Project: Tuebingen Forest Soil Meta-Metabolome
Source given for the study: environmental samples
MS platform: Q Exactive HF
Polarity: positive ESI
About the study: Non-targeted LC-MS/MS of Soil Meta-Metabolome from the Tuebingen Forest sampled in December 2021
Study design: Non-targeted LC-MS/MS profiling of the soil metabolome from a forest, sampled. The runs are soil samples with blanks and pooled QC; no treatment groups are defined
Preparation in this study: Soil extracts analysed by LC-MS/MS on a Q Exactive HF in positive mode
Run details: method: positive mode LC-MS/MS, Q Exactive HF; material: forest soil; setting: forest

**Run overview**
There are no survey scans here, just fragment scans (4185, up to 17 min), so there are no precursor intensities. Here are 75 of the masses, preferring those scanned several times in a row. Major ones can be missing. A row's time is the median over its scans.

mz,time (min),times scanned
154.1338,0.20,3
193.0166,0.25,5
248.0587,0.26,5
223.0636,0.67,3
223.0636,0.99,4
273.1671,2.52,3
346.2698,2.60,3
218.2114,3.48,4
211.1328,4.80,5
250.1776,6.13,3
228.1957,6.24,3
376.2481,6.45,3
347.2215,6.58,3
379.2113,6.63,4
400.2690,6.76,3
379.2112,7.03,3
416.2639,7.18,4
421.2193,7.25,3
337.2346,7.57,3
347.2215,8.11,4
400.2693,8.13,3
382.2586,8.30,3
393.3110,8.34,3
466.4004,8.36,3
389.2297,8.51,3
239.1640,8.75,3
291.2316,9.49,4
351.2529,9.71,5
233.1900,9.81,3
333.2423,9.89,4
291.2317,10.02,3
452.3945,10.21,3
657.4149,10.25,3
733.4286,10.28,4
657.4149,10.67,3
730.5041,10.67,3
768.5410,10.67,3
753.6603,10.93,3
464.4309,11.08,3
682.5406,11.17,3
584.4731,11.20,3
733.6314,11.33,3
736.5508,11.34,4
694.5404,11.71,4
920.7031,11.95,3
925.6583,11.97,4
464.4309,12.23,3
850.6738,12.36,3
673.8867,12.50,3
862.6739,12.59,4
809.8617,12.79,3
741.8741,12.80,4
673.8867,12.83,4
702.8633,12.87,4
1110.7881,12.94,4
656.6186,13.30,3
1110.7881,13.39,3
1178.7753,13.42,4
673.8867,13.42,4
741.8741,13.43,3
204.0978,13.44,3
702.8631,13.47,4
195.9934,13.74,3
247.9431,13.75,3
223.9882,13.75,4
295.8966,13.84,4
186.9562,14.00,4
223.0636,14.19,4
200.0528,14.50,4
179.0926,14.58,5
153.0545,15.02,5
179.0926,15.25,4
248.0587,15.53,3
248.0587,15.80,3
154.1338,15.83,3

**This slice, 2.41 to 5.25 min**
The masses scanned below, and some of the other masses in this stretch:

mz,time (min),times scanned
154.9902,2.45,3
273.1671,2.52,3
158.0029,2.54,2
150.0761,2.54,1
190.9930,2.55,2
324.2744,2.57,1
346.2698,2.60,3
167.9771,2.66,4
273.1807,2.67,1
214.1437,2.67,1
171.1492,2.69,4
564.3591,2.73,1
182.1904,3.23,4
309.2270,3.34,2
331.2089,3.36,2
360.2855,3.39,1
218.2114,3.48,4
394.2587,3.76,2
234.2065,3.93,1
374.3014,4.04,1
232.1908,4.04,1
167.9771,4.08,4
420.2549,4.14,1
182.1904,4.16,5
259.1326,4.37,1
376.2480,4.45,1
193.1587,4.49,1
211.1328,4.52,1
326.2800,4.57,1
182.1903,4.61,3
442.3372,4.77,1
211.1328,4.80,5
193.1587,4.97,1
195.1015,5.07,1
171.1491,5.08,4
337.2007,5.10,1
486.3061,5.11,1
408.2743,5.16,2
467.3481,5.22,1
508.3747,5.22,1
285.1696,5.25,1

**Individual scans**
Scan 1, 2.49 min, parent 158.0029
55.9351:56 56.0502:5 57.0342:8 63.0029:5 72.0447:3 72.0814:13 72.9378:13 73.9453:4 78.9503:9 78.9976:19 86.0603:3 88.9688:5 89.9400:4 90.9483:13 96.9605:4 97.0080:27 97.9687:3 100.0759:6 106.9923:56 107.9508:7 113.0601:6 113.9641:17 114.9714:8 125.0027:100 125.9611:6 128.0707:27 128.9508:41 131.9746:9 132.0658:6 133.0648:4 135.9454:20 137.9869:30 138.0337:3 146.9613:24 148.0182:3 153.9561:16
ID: Not annotated.

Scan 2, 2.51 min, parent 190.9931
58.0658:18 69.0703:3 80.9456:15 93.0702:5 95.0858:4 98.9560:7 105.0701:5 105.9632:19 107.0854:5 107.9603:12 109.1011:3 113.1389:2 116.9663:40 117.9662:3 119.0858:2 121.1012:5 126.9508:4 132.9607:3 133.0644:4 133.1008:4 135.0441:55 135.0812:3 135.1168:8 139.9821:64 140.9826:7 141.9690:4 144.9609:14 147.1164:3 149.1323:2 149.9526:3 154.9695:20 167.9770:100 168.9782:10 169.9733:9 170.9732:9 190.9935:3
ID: Reads as inorganic or metal-containing ion. Estimated probability 0.80.

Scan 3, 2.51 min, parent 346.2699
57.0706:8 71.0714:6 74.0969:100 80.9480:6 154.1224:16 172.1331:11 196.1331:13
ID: Candidate ion formulas, none certain: C17H36N3O4+ 0.49. Fragments with one fitting formula: 172.1331 C9H18NO2+, 154.1224 C9H16NO+, 74.0969 C4H12N+.

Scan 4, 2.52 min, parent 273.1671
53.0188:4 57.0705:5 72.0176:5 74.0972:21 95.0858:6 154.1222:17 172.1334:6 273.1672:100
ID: Ion formula C12H26NaO5+; adduct and structure open. Another ion of the same compound would help confirm this.

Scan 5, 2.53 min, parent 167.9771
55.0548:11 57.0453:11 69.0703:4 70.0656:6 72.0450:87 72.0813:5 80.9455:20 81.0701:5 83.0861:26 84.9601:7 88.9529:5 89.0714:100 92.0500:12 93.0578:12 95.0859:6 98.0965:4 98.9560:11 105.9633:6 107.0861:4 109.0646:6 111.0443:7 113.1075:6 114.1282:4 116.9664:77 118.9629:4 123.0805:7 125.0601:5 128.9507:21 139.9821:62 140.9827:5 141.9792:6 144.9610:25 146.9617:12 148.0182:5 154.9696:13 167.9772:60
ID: Losses from the precursor: CO to 139.9821.

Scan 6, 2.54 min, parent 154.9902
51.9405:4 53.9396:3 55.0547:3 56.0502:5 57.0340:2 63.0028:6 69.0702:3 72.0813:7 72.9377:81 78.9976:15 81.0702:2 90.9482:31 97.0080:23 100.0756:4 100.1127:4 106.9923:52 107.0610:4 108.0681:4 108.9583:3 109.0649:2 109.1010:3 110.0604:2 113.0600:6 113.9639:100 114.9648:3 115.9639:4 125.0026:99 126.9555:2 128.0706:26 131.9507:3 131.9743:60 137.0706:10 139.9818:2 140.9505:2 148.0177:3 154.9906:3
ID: Probably not a sample metabolite as such: iron adduct ion, FeC4H7N2O+. Estimated probability 0.90.

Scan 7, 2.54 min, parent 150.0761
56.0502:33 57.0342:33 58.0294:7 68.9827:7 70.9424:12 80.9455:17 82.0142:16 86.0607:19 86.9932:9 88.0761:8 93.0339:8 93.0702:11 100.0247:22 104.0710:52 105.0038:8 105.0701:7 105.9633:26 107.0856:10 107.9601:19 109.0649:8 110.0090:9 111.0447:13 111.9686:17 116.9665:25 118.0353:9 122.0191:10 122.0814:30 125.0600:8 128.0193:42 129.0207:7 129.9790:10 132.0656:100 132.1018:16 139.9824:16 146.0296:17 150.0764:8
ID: Ion C5H12NO4+, likely [M+H]+ of C5H11NO4; structure open.

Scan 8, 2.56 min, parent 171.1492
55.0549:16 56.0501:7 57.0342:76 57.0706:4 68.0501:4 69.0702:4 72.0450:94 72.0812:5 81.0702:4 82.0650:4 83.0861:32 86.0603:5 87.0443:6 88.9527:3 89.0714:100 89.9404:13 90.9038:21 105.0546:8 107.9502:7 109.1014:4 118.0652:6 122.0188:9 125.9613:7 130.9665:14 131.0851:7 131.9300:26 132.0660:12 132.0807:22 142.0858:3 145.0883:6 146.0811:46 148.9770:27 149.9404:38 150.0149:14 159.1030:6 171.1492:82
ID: Ion C9H19N2O+, likely [M+H]+ of C9H18N2O; structure open. Estimated probability 0.81.
Assigned peaks:
  55.0549 C4H7+
  56.0501 C3H6N+
  57.0342 C3H5O+
  72.0450 C3H6NO+ (loss of C6H13N)
  72.0812 C4H10N+ (loss of C5H9NO)
  83.0861 C6H11+ (loss of C3H8N2O)
  86.0603 C4H8NO+ (loss of C5H11N)
  89.0714 C3H9N2O+ (loss of C6H10)
  171.1492 C9H19N2O+ precursor

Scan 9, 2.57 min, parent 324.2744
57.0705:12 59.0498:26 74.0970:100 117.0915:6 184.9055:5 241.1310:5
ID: Tentative composition C16H38NO5+. Estimated probability 0.66.
Assigned peaks:
  57.0705 C4H9+
  59.0498 C3H7O+
  117.0915 C6H13O2+

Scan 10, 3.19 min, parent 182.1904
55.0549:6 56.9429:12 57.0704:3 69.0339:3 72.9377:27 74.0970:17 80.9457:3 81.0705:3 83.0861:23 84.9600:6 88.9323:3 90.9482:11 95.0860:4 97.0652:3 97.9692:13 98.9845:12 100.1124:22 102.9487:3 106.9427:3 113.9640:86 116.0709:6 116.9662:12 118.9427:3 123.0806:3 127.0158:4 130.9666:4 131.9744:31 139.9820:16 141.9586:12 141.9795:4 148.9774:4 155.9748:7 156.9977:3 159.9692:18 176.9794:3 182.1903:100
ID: Tentative composition C12H24N+. Some main peaks are unassigned, so the spectrum may be mixed.

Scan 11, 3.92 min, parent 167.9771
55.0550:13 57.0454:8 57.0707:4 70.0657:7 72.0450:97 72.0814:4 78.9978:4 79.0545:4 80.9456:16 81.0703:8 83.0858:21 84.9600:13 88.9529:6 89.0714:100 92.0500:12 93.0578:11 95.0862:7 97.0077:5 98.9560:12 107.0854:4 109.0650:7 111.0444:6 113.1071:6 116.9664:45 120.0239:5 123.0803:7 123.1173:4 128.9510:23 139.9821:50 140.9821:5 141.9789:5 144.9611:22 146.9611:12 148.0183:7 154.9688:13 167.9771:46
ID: Losses from the precursor: CO to 139.9821.

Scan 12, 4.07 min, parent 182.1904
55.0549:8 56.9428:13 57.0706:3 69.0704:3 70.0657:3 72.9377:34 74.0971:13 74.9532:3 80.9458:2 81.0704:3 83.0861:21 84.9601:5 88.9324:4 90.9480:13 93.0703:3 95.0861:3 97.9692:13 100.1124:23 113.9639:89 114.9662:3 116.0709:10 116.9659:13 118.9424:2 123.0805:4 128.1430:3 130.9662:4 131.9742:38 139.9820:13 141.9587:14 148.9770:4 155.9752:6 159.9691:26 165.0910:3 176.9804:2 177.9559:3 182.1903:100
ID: Tentative composition C12H24N+. Some main peaks are unassigned, so the spectrum may be mixed.

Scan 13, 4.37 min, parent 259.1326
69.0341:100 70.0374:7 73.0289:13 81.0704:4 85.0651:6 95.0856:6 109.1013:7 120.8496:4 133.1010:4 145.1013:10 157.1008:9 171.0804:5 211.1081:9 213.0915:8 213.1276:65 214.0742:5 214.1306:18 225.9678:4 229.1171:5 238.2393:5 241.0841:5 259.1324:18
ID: Ion C16H19O3+, likely [M+H]+ of C16H18O3; structure open. Estimated probability 0.75.
Assigned peaks:
  69.0341 C4H5O+
  73.0289 C3H5O2+
  81.0704 C6H9+
  85.0651 C5H9O+
  95.0856 C7H11+
  109.1013 C8H13+
  145.1013 C11H13+
  157.1008 C12H13+
  171.0804 C12H11O+ (loss of C4H8O2)
  213.0915 C14H13O2+ (loss of C2H6O)
  213.1276 C15H17O+ (loss of CH2O2)
  259.1324 C16H19O3+ precursor

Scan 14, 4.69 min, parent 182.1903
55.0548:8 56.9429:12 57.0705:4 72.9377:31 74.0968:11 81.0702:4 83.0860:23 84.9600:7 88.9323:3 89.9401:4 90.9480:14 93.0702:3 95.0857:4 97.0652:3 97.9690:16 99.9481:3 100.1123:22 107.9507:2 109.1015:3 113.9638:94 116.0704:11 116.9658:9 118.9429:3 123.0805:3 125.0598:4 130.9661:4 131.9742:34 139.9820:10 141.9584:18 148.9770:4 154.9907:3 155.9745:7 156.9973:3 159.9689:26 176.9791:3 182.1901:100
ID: Tentative composition C12H24N+. Some main peaks are unassigned, so the spectrum may be mixed.

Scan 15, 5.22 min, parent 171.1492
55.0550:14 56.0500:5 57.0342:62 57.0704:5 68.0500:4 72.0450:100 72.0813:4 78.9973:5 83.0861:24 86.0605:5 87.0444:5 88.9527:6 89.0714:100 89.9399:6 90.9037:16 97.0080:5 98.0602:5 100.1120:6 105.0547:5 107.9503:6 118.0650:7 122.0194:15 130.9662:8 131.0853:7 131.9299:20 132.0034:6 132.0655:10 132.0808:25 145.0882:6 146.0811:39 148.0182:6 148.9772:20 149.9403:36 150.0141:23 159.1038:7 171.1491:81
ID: Ion C9H19N2O+, likely [M+H]+ of C9H18N2O; structure open. Estimated probability 0.81.
Assigned peaks:
  55.0550 C4H7+
  56.0500 C3H6N+
  57.0342 C3H5O+
  57.0704 C4H9+
  72.0450 C3H6NO+ (loss of C6H13N)
  72.0813 C4H10N+ (loss of C5H9NO)
  83.0861 C6H11+ (loss of C3H8N2O)
  86.0605 C4H8NO+ (loss of C5H11N)
  89.0714 C3H9N2O+ (loss of C6H10)
  98.0602 C5H8NO+ (loss of C4H11N)
  100.1120 C6H14N+ (loss of C3H5NO)
  171.1491 C9H19N2O+ precursor

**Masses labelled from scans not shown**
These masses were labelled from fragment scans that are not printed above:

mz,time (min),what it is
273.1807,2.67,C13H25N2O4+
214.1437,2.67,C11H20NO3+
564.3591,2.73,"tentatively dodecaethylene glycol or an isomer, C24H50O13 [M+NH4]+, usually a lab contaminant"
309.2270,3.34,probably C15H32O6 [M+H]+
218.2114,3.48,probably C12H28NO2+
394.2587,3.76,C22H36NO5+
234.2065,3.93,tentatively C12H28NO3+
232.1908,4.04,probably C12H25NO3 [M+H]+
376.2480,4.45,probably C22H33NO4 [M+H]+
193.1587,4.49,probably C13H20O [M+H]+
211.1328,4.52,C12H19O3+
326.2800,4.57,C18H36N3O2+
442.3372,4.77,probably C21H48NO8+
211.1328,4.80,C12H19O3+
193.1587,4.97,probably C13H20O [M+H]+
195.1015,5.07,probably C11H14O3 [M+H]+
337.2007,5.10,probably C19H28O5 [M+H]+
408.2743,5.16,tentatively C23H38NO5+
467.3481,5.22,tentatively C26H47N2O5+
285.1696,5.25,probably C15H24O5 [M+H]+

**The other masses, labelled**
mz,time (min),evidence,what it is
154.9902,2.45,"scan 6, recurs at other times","probably an iron adduct ion (perhaps background, or a peak's tail)"
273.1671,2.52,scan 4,probably C12H26NaO5+
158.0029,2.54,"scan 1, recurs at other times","not assigned (perhaps background, or a peak's tail)"
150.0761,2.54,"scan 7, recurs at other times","probably C5H11NO4 [M+H]+ (perhaps background, or a peak's tail)"
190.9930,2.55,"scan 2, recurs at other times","probably an inorganic or metal-containing ion (perhaps background, or a peak's tail)"
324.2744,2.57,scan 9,tentatively C16H38NO5+
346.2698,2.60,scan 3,not assigned
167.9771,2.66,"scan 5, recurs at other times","not assigned (perhaps background, or a peak's tail)"
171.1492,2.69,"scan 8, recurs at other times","probably C9H18N2O [M+H]+ (perhaps background, or a peak's tail)"
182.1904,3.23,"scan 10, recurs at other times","tentatively C12H24N+ (the spectrum may be mixed) (perhaps background, or a peak's tail)"
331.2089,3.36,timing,probably [M+Na]+ of the molecule that gives 309.2270 (C15H32O6)
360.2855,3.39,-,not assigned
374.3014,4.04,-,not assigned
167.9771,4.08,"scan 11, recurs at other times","not assigned (perhaps background, or a peak's tail)"
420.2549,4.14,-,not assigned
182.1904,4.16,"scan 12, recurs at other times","tentatively C12H24N+ (the spectrum may be mixed) (perhaps background, or a peak's tail)"
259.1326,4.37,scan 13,probably C16H18O3 [M+H]+
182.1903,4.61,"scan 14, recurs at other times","tentatively C12H24N+ (the spectrum may be mixed) (perhaps background, or a peak's tail)"
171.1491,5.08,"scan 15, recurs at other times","probably C9H18N2O [M+H]+ (perhaps background, or a peak's tail)"
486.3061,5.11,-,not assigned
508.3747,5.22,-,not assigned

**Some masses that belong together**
- At 3.34 min, 2 masses probably come from one molecule, C15H32O6: 309.2270 [M+H]+ and 331.2089 [M+Na]+.